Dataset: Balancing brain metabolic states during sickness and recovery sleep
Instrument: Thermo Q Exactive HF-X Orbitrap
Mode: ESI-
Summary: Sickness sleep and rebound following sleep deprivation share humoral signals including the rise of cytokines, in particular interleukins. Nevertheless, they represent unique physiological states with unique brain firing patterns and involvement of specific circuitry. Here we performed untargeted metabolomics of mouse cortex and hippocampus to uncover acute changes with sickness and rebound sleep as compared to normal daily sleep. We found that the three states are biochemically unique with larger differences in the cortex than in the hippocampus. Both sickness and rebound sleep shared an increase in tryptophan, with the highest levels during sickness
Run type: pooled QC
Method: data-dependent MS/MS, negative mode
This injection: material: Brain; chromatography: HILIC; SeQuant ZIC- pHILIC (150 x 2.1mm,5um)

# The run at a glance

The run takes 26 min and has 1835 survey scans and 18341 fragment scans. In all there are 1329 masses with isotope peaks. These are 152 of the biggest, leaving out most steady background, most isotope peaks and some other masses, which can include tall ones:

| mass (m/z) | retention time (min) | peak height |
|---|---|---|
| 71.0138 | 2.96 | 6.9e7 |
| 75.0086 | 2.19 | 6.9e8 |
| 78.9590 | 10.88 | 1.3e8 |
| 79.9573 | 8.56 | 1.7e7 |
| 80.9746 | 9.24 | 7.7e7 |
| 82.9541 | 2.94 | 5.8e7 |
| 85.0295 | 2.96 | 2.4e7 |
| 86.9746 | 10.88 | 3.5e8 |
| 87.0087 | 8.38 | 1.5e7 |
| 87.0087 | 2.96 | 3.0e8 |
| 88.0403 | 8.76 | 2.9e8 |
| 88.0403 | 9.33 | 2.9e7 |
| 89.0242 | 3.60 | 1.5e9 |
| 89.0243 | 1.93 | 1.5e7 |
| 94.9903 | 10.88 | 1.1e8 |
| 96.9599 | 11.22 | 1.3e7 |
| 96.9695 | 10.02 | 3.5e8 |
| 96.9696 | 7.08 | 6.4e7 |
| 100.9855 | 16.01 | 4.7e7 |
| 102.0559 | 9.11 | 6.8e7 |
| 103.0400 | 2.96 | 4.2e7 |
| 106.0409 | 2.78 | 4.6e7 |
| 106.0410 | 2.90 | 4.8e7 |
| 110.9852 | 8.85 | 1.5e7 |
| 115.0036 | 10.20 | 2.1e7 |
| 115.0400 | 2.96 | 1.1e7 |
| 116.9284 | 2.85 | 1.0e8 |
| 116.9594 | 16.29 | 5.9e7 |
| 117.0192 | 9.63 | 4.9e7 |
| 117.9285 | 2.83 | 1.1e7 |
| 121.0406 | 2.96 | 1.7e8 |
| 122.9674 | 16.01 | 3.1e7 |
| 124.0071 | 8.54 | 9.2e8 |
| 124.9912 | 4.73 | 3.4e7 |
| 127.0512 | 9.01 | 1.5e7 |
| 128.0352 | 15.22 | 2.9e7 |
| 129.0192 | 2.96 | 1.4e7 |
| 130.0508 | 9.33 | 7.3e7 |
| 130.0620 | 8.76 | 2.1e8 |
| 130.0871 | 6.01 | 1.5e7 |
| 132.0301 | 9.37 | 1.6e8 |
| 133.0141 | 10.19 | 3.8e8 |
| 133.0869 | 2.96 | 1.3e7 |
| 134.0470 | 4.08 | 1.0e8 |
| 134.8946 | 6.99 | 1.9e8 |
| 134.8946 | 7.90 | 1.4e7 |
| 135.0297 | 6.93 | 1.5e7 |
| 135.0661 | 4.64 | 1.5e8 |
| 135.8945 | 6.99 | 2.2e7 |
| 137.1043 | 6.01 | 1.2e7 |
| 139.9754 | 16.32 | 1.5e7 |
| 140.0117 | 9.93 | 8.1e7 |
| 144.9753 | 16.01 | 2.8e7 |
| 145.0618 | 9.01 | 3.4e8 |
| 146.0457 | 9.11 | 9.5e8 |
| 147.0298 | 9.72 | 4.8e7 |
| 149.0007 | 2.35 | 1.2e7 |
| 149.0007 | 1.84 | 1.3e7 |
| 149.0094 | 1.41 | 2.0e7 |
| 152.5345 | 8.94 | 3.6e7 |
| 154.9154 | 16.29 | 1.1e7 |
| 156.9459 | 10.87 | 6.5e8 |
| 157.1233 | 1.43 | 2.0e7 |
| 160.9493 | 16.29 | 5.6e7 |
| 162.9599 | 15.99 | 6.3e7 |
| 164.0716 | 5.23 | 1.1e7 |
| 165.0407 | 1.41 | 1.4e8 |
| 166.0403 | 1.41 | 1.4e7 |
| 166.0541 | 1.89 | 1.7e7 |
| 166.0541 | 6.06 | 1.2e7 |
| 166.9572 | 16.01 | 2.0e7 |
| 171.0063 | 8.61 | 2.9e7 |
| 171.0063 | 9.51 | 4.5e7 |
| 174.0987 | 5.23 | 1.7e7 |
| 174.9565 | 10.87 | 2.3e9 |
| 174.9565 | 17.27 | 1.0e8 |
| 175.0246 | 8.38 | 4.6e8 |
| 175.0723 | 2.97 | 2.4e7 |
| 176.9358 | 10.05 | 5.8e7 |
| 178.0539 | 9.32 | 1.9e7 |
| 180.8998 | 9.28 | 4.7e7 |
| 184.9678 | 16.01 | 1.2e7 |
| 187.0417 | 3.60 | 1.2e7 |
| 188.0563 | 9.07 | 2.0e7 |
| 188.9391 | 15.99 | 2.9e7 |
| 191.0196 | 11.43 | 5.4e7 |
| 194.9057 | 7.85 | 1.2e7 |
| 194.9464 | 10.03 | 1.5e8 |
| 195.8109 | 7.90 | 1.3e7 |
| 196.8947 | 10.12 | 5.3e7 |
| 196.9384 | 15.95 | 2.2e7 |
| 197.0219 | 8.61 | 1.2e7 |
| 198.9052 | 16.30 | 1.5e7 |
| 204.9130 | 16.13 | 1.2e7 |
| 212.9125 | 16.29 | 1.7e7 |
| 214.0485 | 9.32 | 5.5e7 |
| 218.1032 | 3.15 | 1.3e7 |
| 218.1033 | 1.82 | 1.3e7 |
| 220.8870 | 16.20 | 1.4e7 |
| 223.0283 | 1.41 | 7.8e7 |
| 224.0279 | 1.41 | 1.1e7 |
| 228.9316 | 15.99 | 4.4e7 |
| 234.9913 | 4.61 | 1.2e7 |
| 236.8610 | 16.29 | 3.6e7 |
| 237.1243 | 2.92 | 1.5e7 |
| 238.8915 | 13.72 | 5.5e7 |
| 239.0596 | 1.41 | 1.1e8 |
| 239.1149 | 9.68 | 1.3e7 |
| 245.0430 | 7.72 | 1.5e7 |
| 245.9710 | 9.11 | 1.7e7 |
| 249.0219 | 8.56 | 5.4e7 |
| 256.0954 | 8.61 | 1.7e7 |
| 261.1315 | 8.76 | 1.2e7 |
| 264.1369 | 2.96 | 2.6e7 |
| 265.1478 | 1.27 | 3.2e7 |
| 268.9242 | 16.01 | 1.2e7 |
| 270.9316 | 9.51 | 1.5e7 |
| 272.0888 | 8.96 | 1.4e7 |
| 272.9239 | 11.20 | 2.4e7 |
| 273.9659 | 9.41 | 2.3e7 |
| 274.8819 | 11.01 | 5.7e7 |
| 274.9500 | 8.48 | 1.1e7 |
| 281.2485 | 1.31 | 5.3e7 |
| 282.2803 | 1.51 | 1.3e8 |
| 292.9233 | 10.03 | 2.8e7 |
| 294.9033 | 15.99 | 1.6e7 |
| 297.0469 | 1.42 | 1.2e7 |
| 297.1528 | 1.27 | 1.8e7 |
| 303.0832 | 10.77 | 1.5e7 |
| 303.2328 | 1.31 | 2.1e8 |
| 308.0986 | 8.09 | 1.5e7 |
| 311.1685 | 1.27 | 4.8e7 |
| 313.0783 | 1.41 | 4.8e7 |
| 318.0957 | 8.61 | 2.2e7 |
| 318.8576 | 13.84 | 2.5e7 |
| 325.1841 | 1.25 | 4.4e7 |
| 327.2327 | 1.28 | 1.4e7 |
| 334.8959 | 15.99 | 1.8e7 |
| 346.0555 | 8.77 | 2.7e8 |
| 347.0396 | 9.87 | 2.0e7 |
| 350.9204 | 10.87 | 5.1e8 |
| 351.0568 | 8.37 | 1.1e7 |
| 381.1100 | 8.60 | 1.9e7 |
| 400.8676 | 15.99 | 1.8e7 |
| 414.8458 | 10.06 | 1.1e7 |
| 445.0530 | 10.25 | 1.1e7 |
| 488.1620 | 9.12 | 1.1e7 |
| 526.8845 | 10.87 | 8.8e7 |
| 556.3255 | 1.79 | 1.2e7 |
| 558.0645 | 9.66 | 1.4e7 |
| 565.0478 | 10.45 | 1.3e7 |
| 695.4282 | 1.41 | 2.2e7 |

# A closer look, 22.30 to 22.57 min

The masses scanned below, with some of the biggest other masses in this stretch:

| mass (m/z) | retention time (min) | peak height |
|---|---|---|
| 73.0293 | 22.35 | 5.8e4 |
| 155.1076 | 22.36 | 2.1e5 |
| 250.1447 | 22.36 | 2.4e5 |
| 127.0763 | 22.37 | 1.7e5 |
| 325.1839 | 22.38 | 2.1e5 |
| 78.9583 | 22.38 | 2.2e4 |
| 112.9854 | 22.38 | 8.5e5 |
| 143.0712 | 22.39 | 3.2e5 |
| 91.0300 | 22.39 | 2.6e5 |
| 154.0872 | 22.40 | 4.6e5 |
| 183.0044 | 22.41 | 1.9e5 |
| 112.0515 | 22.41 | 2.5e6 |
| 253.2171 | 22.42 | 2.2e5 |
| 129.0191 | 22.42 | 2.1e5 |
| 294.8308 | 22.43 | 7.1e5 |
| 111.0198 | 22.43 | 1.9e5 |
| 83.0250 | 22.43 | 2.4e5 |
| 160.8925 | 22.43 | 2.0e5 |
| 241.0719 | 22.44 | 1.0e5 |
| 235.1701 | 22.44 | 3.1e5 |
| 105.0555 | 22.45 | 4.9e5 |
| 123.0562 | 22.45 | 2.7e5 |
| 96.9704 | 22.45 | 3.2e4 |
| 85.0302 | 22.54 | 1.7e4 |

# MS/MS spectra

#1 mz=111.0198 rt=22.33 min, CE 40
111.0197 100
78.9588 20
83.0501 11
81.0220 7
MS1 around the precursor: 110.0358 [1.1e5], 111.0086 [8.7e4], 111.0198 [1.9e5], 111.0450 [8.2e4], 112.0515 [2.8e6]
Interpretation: C4H3N2O2-; most likely C4H4N2O2 as [M-H]-. No structure assigned. The spectrum may be mixed.

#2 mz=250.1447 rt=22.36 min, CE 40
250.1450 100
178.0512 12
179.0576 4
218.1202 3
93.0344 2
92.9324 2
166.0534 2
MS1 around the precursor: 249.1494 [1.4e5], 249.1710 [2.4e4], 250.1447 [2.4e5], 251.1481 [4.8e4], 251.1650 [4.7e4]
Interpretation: C14H20NO3-; most likely C14H21NO3 as [M-H]-. No structure assigned. A better scan would help confirm this.
Peak assignments: 250.1450: precursor; 178.0512: C9H8NO3- (C5H12 lost); 93.0344: C6H5O- (C8H15NO2 lost)

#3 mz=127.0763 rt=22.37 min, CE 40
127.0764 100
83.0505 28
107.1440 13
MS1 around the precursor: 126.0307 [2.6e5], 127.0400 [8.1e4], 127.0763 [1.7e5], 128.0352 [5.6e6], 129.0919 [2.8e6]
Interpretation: C7H11O2-; most likely C7H12O2 as [M-H]-. No structure assigned. A better scan would help confirm this. The spectrum may be mixed.
Peak assignments: 127.0764: precursor; 83.0505: C5H7O- (C2H4O lost)

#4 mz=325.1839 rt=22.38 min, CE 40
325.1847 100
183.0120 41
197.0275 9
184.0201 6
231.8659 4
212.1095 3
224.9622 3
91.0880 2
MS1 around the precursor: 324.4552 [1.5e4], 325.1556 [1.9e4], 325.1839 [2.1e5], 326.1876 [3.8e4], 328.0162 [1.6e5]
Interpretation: Tentatively 4-dodecan-6-ylbenzenesulfonic acid, CCCCCCC(CCCCC)c1ccc(S(=O)(=O)O)cc1 or a related isomer (C18H30O3S, [M-H]-). Likely class: Benzene and substituted derivatives.
Peak assignments: 325.1847: precursor; 197.0275: C9H9O3S- (C9H20 lost); 184.0201: C8H8O3S-•; 183.0120: C8H7O3S- (C10H22 lost)

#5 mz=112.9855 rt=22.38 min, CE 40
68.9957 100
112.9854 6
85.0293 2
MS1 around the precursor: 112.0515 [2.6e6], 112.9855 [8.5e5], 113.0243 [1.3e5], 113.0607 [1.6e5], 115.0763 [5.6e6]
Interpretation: Tentatively Trifluoroacetic acid, O=C(O)C(F)(F)F or a related isomer (C2HF3O2, [M-H]-). Likely class: Carboxylic acids and derivatives.
Ranked candidates for C2HF3O2 [M-H]-: Trifluoroacetic acid, O=C(O)C(F)(F)F (0.49); none of these (0.51)
Peak assignments: 112.9854: precursor; 68.9957: CF3- (CO2 lost)

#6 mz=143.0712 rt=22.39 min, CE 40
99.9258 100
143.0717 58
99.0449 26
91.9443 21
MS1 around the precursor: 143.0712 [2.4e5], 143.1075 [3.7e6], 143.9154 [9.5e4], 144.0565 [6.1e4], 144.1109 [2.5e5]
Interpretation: Tentative composition C7H11O3-. The spectrum may be mixed.

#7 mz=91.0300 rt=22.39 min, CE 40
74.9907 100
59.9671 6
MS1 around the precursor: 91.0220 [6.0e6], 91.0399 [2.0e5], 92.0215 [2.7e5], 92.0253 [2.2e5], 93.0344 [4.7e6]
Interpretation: Tentative composition C5H3N2-. Another ion of the same compound would help confirm this. Much of the strong signal is not assigned to this ion. The spectrum may be mixed.

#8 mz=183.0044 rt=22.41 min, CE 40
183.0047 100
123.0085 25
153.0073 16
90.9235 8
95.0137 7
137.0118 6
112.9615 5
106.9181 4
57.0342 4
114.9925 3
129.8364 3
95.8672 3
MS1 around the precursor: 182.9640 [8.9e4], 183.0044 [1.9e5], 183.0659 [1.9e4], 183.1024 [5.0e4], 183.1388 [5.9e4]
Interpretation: C6H3N2O5-; most likely C6H4N2O5 as [M-H]-. No structure assigned. The spectrum may be mixed.

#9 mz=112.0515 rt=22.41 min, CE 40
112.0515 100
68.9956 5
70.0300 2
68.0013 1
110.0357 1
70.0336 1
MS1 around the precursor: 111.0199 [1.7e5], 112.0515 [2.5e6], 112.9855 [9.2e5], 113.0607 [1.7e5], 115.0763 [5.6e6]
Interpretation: Composition C4H6N3O-; not identified further.

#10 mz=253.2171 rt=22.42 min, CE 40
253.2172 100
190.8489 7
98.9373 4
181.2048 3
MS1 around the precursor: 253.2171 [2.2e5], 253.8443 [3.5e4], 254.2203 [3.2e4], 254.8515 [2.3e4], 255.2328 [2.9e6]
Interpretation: Composition C16H29O2-; not identified further.

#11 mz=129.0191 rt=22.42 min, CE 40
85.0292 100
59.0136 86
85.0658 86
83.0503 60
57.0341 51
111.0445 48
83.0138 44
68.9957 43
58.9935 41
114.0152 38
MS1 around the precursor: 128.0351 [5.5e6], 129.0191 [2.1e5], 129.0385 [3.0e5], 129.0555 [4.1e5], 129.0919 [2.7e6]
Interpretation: Composition C5H5O4-; not identified further. The spectrum may be mixed.

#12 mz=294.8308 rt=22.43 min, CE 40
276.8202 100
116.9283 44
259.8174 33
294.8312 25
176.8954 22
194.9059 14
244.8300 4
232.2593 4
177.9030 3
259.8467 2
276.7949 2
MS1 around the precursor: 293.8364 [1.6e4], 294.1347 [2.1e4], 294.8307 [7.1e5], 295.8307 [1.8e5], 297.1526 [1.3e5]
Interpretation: Likely inorganic or metal-containing ion.

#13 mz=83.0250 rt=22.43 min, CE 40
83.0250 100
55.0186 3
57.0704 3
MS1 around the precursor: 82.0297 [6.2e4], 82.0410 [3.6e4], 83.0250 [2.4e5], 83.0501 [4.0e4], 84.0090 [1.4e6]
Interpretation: Composition C3H3N2O-; not identified further. A better scan would help confirm this.

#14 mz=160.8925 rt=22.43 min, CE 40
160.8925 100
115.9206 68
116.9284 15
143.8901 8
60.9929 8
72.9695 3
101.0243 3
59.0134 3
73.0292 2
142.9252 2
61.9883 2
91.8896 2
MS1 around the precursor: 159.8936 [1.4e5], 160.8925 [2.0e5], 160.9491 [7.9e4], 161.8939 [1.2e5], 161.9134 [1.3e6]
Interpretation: Likely inorganic or metal-containing ion.

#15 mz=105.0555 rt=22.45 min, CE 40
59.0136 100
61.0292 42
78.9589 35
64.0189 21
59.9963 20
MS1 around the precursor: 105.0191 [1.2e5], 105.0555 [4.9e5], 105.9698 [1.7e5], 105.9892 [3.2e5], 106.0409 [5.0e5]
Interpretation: Mass differences fit C2H6O to 59.0136. Small ions: 61.0292 C2H5O2-, 59.0136 C2H3O2-. No formula scored well. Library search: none.

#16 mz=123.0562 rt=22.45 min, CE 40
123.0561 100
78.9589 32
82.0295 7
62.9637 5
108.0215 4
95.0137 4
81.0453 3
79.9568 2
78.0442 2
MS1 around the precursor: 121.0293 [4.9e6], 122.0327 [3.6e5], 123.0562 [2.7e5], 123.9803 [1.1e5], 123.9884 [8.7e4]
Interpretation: C6H7N2O-; most likely C6H8N2O as [M-H]-. No structure assigned. The spectrum may be mixed.

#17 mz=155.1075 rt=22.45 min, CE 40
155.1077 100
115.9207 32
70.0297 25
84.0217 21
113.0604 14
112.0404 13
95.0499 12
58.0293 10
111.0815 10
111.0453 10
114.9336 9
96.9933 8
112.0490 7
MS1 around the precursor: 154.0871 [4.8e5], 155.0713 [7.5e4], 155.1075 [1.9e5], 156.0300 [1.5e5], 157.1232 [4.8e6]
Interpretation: C9H15O2-; most likely C9H16O2 as [M-H]-. No structure assigned. The spectrum may be mixed.

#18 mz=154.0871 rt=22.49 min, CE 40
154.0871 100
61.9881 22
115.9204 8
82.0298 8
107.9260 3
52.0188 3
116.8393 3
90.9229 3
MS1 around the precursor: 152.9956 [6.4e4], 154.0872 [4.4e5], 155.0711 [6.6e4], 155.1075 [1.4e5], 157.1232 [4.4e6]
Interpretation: Tentative composition C8H12NO2-.

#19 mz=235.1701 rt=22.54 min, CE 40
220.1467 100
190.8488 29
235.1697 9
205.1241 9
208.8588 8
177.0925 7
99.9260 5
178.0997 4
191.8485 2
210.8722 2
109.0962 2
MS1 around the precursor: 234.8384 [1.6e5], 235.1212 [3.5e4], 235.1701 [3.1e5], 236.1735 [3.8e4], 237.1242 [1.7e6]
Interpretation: C15H23O2-; most likely C15H24O2 as [M-H]-. No structure assigned. Likely class: Phenols.
Ranked candidates for C15H24O2 [M-H]-: 2,6-di-tert-butyl-4-methoxyphenol, COc1cc(C(C)(C)C)c(O)c(C(C)(C)C)c1 (0.31); 2,5-Di-tert-butyl-4-methoxyphenol, COc1cc(C(C)(C)C)c(O)cc1C(C)(C)C (0.16); none of these (0.53)
Peak assignments: 235.1697: precursor; 220.1467: C14H20O2-•; 205.1241: C13H17O2- (C2H6 lost); 177.0925: C11H13O2- (C4H10 lost)

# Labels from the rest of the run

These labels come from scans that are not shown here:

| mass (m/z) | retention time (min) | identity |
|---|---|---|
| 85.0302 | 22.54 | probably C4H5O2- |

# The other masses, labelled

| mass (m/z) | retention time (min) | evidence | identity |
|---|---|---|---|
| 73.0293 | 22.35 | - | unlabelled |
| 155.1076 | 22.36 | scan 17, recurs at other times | probably C9H16O2 [M-H]- (the spectrum may be mixed) (perhaps background, or a peak's tail) |
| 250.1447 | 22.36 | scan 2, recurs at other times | probably C14H21NO3 [M-H]- (perhaps background, or a peak's tail) |
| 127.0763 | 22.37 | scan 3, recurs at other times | probably C7H12O2 [M-H]- (the spectrum may be mixed) (perhaps background, or a peak's tail) |
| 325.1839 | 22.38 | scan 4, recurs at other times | tentatively 4-dodecan-6-ylbenzenesulfonic acid or an isomer, C18H30O3S [M-H]-, usually a lab contaminant (perhaps background, or a peak's tail) |
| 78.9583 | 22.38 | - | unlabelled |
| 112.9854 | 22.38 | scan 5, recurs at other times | tentatively Trifluoroacetic acid or an isomer, C2HF3O2 [M-H]-, usually a lab contaminant (perhaps background, or a peak's tail) |
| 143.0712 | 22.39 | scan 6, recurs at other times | tentatively C7H11O3- (the spectrum may be mixed) (perhaps background, or a peak's tail) |
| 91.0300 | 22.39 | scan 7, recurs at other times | tentatively C5H3N2- (the spectrum may be mixed) (perhaps background, or a peak's tail) |
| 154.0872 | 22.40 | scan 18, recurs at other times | tentatively C8H12NO2- (perhaps background, or a peak's tail) |
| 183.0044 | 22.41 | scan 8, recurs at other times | probably C6H4N2O5 [M-H]- (the spectrum may be mixed) (perhaps background, or a peak's tail) |
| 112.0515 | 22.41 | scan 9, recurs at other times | probably C4H6N3O- (perhaps background, or a peak's tail) |
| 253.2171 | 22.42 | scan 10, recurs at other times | probably C16H29O2- (perhaps background, or a peak's tail) |
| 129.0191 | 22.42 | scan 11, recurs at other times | probably C5H5O4- (the spectrum may be mixed) (perhaps background, or a peak's tail) |
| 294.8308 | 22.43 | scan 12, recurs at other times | probably an inorganic or metal-containing ion (perhaps background, or a peak's tail) |
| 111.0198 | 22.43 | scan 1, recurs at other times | probably C4H4N2O2 [M-H]- (the spectrum may be mixed) (perhaps background, or a peak's tail) |
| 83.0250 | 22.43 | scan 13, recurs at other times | probably C3H3N2O- (perhaps background, or a peak's tail) |
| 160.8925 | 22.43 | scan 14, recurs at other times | probably an inorganic or metal-containing ion (perhaps background, or a peak's tail) |
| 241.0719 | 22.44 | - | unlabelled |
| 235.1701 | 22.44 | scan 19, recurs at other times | probably C15H24O2 [M-H]- (perhaps background, or a peak's tail) |
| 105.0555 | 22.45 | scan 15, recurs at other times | unlabelled (perhaps background, or a peak's tail) |
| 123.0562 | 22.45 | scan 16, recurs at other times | probably C6H8N2O [M-H]- (the spectrum may be mixed) (perhaps background, or a peak's tail) |
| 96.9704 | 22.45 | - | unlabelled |